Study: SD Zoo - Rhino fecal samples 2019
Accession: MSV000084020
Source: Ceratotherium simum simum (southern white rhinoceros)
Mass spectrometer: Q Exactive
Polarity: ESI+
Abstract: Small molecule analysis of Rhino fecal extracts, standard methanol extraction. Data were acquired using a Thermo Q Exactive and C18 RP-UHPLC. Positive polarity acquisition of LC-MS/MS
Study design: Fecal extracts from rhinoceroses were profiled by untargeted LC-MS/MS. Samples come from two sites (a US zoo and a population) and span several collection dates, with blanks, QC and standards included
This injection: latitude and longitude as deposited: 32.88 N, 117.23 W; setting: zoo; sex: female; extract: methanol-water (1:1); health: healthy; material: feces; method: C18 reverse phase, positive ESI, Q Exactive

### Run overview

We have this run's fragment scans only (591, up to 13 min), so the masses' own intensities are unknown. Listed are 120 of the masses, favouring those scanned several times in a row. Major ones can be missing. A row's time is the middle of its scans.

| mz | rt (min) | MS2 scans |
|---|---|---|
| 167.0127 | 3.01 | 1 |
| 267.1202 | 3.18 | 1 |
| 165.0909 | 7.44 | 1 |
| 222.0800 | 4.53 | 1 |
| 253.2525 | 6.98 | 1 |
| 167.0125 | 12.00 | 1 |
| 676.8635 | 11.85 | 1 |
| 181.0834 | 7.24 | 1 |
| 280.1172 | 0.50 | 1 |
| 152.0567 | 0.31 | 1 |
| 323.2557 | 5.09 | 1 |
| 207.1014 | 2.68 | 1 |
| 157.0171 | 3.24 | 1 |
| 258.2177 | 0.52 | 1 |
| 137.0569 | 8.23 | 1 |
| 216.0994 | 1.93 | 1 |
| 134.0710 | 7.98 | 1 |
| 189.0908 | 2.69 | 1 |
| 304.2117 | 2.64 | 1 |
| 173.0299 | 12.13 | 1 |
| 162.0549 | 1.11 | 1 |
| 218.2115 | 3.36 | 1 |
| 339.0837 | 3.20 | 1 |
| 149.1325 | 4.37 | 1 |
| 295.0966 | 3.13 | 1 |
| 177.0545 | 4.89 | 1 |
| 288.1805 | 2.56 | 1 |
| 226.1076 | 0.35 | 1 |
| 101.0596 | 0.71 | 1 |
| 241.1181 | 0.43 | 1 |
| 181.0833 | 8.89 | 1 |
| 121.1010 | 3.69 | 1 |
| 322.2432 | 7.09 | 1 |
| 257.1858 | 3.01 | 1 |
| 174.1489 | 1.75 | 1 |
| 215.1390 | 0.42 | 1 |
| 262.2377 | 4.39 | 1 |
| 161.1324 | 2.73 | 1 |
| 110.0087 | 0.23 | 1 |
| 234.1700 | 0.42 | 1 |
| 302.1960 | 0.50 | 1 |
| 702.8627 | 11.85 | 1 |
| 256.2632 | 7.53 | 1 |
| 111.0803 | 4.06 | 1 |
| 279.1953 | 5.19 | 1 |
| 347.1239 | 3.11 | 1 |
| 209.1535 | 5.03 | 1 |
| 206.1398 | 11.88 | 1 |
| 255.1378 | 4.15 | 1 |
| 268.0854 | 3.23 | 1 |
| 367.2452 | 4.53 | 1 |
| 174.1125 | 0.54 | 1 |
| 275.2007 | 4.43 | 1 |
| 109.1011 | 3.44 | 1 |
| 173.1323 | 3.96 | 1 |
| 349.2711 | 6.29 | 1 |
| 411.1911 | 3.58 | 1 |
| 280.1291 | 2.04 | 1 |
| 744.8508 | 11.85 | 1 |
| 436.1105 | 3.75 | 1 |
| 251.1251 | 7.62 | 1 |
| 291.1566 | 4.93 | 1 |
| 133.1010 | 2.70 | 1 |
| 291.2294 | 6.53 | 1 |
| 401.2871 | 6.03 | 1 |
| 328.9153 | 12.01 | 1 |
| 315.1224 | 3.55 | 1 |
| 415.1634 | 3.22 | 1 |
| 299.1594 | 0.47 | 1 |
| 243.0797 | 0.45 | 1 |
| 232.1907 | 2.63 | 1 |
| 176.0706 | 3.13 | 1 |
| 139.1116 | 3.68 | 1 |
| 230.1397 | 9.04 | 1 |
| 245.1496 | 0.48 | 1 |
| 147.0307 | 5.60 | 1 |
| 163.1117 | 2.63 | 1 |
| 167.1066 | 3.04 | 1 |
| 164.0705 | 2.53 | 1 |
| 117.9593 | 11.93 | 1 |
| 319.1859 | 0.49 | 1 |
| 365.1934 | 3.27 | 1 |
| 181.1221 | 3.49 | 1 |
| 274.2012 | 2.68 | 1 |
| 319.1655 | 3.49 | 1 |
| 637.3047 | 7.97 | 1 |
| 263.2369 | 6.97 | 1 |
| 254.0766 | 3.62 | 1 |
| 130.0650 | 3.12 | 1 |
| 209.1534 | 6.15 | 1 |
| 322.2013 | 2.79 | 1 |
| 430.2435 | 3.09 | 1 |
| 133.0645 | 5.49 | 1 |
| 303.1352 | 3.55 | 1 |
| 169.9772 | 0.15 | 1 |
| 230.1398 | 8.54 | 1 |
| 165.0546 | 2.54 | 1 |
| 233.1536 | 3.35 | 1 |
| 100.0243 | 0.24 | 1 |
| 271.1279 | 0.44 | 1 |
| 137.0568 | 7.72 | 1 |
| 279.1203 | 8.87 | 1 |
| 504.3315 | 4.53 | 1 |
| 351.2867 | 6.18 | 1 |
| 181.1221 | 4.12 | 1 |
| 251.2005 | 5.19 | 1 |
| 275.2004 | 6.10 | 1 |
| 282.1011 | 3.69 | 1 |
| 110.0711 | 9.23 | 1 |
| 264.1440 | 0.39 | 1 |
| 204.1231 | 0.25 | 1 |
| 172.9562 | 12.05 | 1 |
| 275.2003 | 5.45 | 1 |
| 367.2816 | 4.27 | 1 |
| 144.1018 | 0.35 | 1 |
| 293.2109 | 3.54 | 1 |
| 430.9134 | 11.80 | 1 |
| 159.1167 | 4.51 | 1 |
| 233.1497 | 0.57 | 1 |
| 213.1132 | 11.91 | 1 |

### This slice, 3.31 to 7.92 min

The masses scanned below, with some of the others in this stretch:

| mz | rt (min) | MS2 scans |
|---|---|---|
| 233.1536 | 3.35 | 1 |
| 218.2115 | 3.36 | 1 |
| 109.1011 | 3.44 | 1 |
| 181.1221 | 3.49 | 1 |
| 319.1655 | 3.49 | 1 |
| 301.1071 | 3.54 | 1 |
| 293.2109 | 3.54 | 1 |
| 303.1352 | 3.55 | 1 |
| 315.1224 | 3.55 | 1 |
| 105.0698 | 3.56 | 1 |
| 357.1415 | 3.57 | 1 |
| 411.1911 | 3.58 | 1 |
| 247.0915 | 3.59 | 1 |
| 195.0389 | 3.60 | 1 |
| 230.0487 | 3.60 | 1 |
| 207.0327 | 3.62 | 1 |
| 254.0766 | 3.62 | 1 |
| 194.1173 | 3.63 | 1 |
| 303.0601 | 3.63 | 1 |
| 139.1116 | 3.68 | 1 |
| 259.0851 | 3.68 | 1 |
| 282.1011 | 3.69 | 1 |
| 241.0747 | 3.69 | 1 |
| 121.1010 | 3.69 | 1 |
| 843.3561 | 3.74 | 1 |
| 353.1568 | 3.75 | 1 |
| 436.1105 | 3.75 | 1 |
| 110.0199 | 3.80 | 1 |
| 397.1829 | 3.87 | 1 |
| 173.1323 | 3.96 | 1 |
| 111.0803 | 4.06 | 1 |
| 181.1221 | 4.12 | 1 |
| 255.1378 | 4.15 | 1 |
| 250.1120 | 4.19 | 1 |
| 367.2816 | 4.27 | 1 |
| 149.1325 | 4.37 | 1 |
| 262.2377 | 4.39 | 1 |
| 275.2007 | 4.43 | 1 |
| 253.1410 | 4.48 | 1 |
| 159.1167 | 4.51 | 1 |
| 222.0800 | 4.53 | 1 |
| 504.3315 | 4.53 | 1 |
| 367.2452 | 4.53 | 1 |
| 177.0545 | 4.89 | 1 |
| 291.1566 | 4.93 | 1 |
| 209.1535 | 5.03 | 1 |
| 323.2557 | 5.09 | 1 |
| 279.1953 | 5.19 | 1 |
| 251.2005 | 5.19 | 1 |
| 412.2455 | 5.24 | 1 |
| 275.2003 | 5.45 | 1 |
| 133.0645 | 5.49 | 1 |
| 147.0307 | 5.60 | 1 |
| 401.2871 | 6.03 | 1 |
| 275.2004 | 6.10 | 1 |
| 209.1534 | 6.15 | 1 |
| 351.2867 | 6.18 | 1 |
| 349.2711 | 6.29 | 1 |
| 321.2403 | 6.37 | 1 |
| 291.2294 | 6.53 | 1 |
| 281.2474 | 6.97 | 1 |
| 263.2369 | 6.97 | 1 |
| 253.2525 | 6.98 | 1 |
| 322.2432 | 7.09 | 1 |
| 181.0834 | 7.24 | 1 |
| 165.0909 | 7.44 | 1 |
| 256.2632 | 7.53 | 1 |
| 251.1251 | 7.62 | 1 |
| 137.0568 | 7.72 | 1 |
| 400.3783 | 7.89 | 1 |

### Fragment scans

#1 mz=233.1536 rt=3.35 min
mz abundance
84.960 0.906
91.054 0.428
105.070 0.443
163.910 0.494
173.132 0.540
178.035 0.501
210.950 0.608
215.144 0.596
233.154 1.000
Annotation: Likely formula C15H20O2 ([M+H]+, ion C15H21O2+).

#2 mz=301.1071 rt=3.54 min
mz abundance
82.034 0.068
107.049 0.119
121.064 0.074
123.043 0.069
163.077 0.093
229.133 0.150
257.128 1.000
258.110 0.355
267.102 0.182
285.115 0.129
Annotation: Small ions: 121.064 C8H9O+, 107.049 C7H7O+.

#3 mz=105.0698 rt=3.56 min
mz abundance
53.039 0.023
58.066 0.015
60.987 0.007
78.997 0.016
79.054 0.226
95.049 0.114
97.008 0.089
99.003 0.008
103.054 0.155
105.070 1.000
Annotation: The ion is C8H9+. This scan alone may not settle the call.

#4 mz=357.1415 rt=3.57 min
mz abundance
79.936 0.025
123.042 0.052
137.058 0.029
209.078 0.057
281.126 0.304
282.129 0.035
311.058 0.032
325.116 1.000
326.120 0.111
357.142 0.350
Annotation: Likely formula C17H22N2O5 ([M+Na]+, ion C17H22N2NaO5+). (p = 0.80). Likely class: Carboxylic acids and derivatives.
Fragment ions: m/z 123.042 C5H8NaO2+; m/z 209.078 C9H14NaO4+ (loss of C8H8N2O); m/z 281.126 C15H18N2NaO2+ (loss of C2H4O3); m/z 325.116 C16H18N2NaO4+ (loss of CH4O); m/z 357.142 C17H22N2NaO5+ (precursor)

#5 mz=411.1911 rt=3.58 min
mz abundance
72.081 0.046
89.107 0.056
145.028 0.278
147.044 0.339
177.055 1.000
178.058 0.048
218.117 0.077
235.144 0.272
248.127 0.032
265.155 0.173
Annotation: Likely COc1cc(C=CC(=O)NCCCCNC(=O)C=Cc2ccc(O)cc2)ccc1O (C23H26N2O5, [M+H]+). (p = 0.73). Likely class: Cinnamic acids and derivatives.
Fragment ions: m/z 72.081 C4H10N+; m/z 89.107 C4H13N2+; m/z 145.028 C9H5O2+; m/z 147.044 C9H7O2+ coumaroyl acylium; m/z 177.055 C10H9O3+ feruloyl acylium; m/z 218.117 C13H16NO2+ (piece *CCCCNC(=O)C=Cc1ccc(O)cc1); m/z 235.144 C13H19N2O2+ (piece *NCCCCNC(=O)C=Cc1ccc(O)cc1); m/z 265.155 C14H21N2O3+ (loss of C9H6O2)
Candidates for C23H26N2O5 [M+H]+, with the chance of each: COc1cc(C=CC(=O)NCCCCNC(=O)C=Cc2ccc(O)cc2)ccc1O: 0.73; Coumaroyl feruloylputrescine, COc1cc(C=CC(=O)N(CCCCN)C(=O)C=Cc2ccc(O)cc2)ccc1O: 0.04; none of these: 0.23

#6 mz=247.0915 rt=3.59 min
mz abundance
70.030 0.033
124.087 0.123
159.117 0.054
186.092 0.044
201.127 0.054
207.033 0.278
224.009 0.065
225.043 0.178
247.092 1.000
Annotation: Reads as siloxane background ion. (p = 0.95)

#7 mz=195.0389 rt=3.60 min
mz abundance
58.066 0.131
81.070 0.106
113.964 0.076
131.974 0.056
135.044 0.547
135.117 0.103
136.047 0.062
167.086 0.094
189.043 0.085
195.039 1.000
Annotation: Unassigned.

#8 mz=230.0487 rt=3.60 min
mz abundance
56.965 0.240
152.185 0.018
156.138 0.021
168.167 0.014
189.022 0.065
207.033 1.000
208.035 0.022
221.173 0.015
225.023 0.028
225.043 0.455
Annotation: Reads as siloxane background ion. (p = 0.95)

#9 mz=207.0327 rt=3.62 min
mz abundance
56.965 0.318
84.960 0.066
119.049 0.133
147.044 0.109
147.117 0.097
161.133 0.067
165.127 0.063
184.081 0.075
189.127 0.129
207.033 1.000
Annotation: Unassigned.

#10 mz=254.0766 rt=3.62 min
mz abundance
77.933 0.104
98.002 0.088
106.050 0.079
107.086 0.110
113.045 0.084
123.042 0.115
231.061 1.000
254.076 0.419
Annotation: Small ions: 106.050 C3H8NO3+.

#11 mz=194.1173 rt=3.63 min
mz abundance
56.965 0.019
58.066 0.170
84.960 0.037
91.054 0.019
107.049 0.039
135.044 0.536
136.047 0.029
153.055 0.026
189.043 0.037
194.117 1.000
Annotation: Tentatively (4-carboxyphenyl)methyl-trimethylazanium, C[N+](C)(C)Cc1ccc(C(=O)O)cc1 (C11H16NO2, [M]+). (p = 0.56).
Fragment ions: m/z 58.066 C3H8N+ (loss of C8H8O2); m/z 107.049 C7H7O+ (loss of C4H9NO); m/z 135.044 C8H7O2+ (loss of C3H9N); m/z 194.117 C11H16NO2+ (precursor)
Candidates for C11H16NO2 [M]+, with the chance of each: (4-carboxyphenyl)methyl-trimethylazanium, C[N+](C)(C)Cc1ccc(C(=O)O)cc1: 0.56; (3-carboxyphenyl)methyl-trimethylazanium, C[N+](C)(C)Cc1cccc(C(=O)O)c1: 0.06; none of these: 0.38

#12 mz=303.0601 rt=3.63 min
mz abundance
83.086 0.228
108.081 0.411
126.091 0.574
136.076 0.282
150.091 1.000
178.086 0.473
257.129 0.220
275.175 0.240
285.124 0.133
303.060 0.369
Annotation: Small ions: 136.076 C8H10NO+, 108.081 C7H10N+, 83.086 C6H11+. Tentative formulas, best first: C15H12FN2O2S+, score 0.25.

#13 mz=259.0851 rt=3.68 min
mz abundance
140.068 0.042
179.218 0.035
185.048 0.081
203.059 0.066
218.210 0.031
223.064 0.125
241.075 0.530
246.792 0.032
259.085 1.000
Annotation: Reads as metal adduct ion. (p = 0.90)

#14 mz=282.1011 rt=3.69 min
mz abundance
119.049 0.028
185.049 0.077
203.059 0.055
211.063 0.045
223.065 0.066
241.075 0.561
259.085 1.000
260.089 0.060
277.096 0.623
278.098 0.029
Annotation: Reads as metal adduct ion. (p = 0.75)

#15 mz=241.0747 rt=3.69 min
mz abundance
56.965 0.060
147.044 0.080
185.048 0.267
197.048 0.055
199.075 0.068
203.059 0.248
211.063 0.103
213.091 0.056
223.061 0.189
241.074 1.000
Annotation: Mass differences fit CH2O to 211.063.

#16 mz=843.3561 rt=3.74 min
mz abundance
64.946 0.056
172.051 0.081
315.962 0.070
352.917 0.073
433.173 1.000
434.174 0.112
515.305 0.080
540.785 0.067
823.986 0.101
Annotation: Tentative composition C46H52N4NaO10+. Another ion of the same compound would help confirm this. (p = 0.51).
Fragment ions: m/z 172.051 C9H6N3O+; m/z 433.173 C23H26N2NaO5+

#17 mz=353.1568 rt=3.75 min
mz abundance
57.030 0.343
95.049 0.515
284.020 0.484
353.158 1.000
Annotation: Tentative composition C16H26NaO7+. This scan alone may not settle the call.

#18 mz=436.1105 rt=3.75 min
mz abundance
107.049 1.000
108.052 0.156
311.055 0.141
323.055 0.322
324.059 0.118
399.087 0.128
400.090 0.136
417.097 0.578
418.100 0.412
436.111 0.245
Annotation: Tentative composition C24H19O8+. What was isolated is the M+1 isotope of that ion. (p = 0.86)

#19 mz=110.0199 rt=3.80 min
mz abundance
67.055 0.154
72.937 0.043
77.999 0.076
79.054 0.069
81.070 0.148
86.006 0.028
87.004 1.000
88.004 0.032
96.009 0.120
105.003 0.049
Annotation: Reads as inorganic or metal-containing ion. This scan alone may not settle the call. (p = 0.90)

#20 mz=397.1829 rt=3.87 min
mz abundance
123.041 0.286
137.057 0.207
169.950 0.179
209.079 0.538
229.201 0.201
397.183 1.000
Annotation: The ion is C18H30NaO8+. (p = 0.95).
Fragment ions: m/z 123.041 C5H8NaO2+; m/z 137.057 C6H10NaO2+; m/z 209.079 C9H14NaO4+ (loss of C9H16O4); m/z 397.183 C18H30NaO8+ (precursor)
Candidates for C18H30O8 [M+Na]+, with the chance of each: tetraethyl hexane-1,1,6,6-tetracarboxylate, CCOC(=O)C(CCCCC(C(=O)OCC)C(=O)OCC)C(=O)OCC: 0.35; tetraethyl 2-propan-2-ylpropane-1,1,3,3-tetracarboxylate, CCOC(=O)C(C(=O)OCC)C(C(C)C)C(C(=O)OCC)C(=O)OCC: 0.06; none of these: 0.59

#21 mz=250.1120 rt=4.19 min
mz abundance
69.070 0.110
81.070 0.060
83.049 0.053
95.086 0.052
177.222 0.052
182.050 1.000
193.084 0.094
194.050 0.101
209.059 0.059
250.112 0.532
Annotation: Likely formula C11H15N5S ([M+H]+, ion C11H16N5S+). (p = 0.94).
Fragment ions: m/z 69.070 C5H9+ (loss of C6H7N5S); m/z 81.070 C6H9+ (loss of C5H7N5S); m/z 95.086 C7H11+ (loss of C4H5N5S); m/z 182.050 C6H8N5S+ (loss of C5H8); m/z 194.050 C7H8N5S+ (loss of C4H8); m/z 250.112 C11H16N5S+ (precursor)
Candidates for C11H15N5S [M+H]+, with the chance of each: N-(3-methylbut-2-enyl)-2-methylsulfanyl-7H-purin-6-amine, CSc1nc(NCC=C(C)C)c2[nH]cnc2n1: 0.22; none of these: 0.78

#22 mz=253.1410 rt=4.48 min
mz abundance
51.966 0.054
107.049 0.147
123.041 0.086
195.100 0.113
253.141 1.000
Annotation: The ion is C12H22NaO4+. (p = 0.94).
Fragment ions: m/z 107.049 C7H7O+; m/z 123.041 C5H8NaO2+ (loss of C7H14O2); m/z 195.100 C9H16NaO3+ (loss of C3H6O); m/z 253.141 C12H22NaO4+ (precursor)

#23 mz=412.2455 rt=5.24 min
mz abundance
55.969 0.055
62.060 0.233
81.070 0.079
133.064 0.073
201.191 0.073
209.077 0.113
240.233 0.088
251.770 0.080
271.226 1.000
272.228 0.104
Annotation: LPE 13:0, C18H38NO7P, [M+H]+; lysophosphatidylethanolamine by its class-specific fragments.
Fragment ions: m/z 62.060 C2H8NO+; m/z 81.070 C6H9+; m/z 133.064 C9H9O+; m/z 271.226 C16H31O3+ (loss of C2H8NO4P)

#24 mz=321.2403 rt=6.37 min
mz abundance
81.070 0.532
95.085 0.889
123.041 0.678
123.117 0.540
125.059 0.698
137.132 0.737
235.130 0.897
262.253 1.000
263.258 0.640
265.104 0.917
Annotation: Tentative composition C18H34NaO3+. Another ion of the same compound would help confirm this. (p = 0.62).
Fragment ions: m/z 81.070 C6H9+; m/z 95.085 C7H11+; m/z 123.041 C5H8NaO2+ (loss of C13H26O); m/z 123.117 C9H15+ (loss of C9H19NaO3); m/z 125.059 C7H9O2+; m/z 137.132 C10H17+ (loss of C8H17NaO3); m/z 235.130 C12H20NaO3+ (loss of C6H14)

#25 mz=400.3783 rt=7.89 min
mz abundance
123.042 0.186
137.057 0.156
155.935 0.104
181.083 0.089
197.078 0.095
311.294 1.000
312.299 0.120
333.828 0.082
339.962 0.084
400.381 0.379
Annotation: The ion is C24H50NO3+. (p = 0.91).
Fragment ions: m/z 311.294 C20H39O2+ (loss of C4H11NO); m/z 400.381 C24H50NO3+ (precursor)

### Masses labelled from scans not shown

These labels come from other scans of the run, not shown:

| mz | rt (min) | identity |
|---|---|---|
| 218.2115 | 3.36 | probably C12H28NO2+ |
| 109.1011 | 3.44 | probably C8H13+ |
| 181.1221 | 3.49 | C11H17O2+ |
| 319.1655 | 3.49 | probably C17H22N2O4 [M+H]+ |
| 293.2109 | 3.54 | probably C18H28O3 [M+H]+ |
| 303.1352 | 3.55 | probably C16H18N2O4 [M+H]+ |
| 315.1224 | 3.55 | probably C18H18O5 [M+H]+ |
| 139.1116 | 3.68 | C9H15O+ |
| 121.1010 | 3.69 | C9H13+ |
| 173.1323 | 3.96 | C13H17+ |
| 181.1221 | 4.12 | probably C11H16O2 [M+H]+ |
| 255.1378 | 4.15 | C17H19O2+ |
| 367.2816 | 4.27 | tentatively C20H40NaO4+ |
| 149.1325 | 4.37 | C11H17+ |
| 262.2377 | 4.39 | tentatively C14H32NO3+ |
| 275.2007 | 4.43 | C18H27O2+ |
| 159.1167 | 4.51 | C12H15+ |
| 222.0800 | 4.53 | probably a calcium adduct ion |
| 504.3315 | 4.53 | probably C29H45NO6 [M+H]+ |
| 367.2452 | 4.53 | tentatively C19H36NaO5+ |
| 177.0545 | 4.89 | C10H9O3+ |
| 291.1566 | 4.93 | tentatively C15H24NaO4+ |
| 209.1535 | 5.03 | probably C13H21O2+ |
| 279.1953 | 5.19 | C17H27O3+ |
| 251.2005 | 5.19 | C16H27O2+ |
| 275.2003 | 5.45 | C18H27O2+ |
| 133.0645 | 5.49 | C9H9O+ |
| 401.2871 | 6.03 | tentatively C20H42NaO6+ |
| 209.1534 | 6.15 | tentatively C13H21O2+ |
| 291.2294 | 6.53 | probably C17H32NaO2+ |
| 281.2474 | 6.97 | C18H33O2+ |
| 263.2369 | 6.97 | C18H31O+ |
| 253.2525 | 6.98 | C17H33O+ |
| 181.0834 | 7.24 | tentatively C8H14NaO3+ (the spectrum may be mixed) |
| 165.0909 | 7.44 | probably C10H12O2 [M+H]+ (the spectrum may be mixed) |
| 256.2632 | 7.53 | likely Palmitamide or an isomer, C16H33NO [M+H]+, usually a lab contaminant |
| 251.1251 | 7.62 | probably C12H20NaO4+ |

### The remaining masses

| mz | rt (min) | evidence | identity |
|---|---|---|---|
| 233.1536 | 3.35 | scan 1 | probably C15H20O2 [M+H]+ |
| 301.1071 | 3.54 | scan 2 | unknown |
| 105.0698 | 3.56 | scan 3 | probably C8H9+ |
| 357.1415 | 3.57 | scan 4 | probably C17H22N2O5 [M+Na]+ |
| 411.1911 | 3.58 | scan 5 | likely COc1cc(C=CC(=O)NCCCCNC(=O)C=Cc2ccc(O)cc2)ccc1O, C23H26N2O5 [M+H]+ |
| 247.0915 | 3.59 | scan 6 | probably a siloxane background ion |
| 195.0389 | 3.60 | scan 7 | unknown |
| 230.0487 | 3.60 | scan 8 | probably a siloxane background ion |
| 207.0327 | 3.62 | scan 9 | unknown |
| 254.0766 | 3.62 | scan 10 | unknown |
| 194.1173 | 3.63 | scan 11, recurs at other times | tentatively (4-carboxyphenyl)methyl-trimethylazanium, C11H16NO2 [M]+, usually a lab contaminant (perhaps background, or a peak's tail) |
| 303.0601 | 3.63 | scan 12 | unknown |
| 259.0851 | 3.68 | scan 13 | probably a metal adduct ion |
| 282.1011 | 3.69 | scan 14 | probably a metal adduct ion |
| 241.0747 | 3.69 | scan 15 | unknown |
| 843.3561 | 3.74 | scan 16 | tentatively C46H52N4NaO10+ |
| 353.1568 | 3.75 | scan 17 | tentatively C16H26NaO7+ |
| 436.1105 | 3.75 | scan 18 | perhaps an isotope peak of C24H19O8+ |
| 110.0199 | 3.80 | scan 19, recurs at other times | probably an inorganic or metal-containing ion (perhaps background, or a peak's tail) |
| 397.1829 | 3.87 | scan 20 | C18H30NaO8+ |
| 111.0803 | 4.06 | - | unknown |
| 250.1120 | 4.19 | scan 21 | probably C11H15N5S [M+H]+ |
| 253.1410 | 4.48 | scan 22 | C12H22NaO4+ |
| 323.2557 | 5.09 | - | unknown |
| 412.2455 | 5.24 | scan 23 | LPE 13:0, C18H38NO7P [M+H]+ |
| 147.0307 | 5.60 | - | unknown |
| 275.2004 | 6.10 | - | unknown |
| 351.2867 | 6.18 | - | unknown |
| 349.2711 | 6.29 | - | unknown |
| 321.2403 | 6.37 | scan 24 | tentatively C18H34NaO3+ |
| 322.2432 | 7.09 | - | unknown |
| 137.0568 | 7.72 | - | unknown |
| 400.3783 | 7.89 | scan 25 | C24H50NO3+ |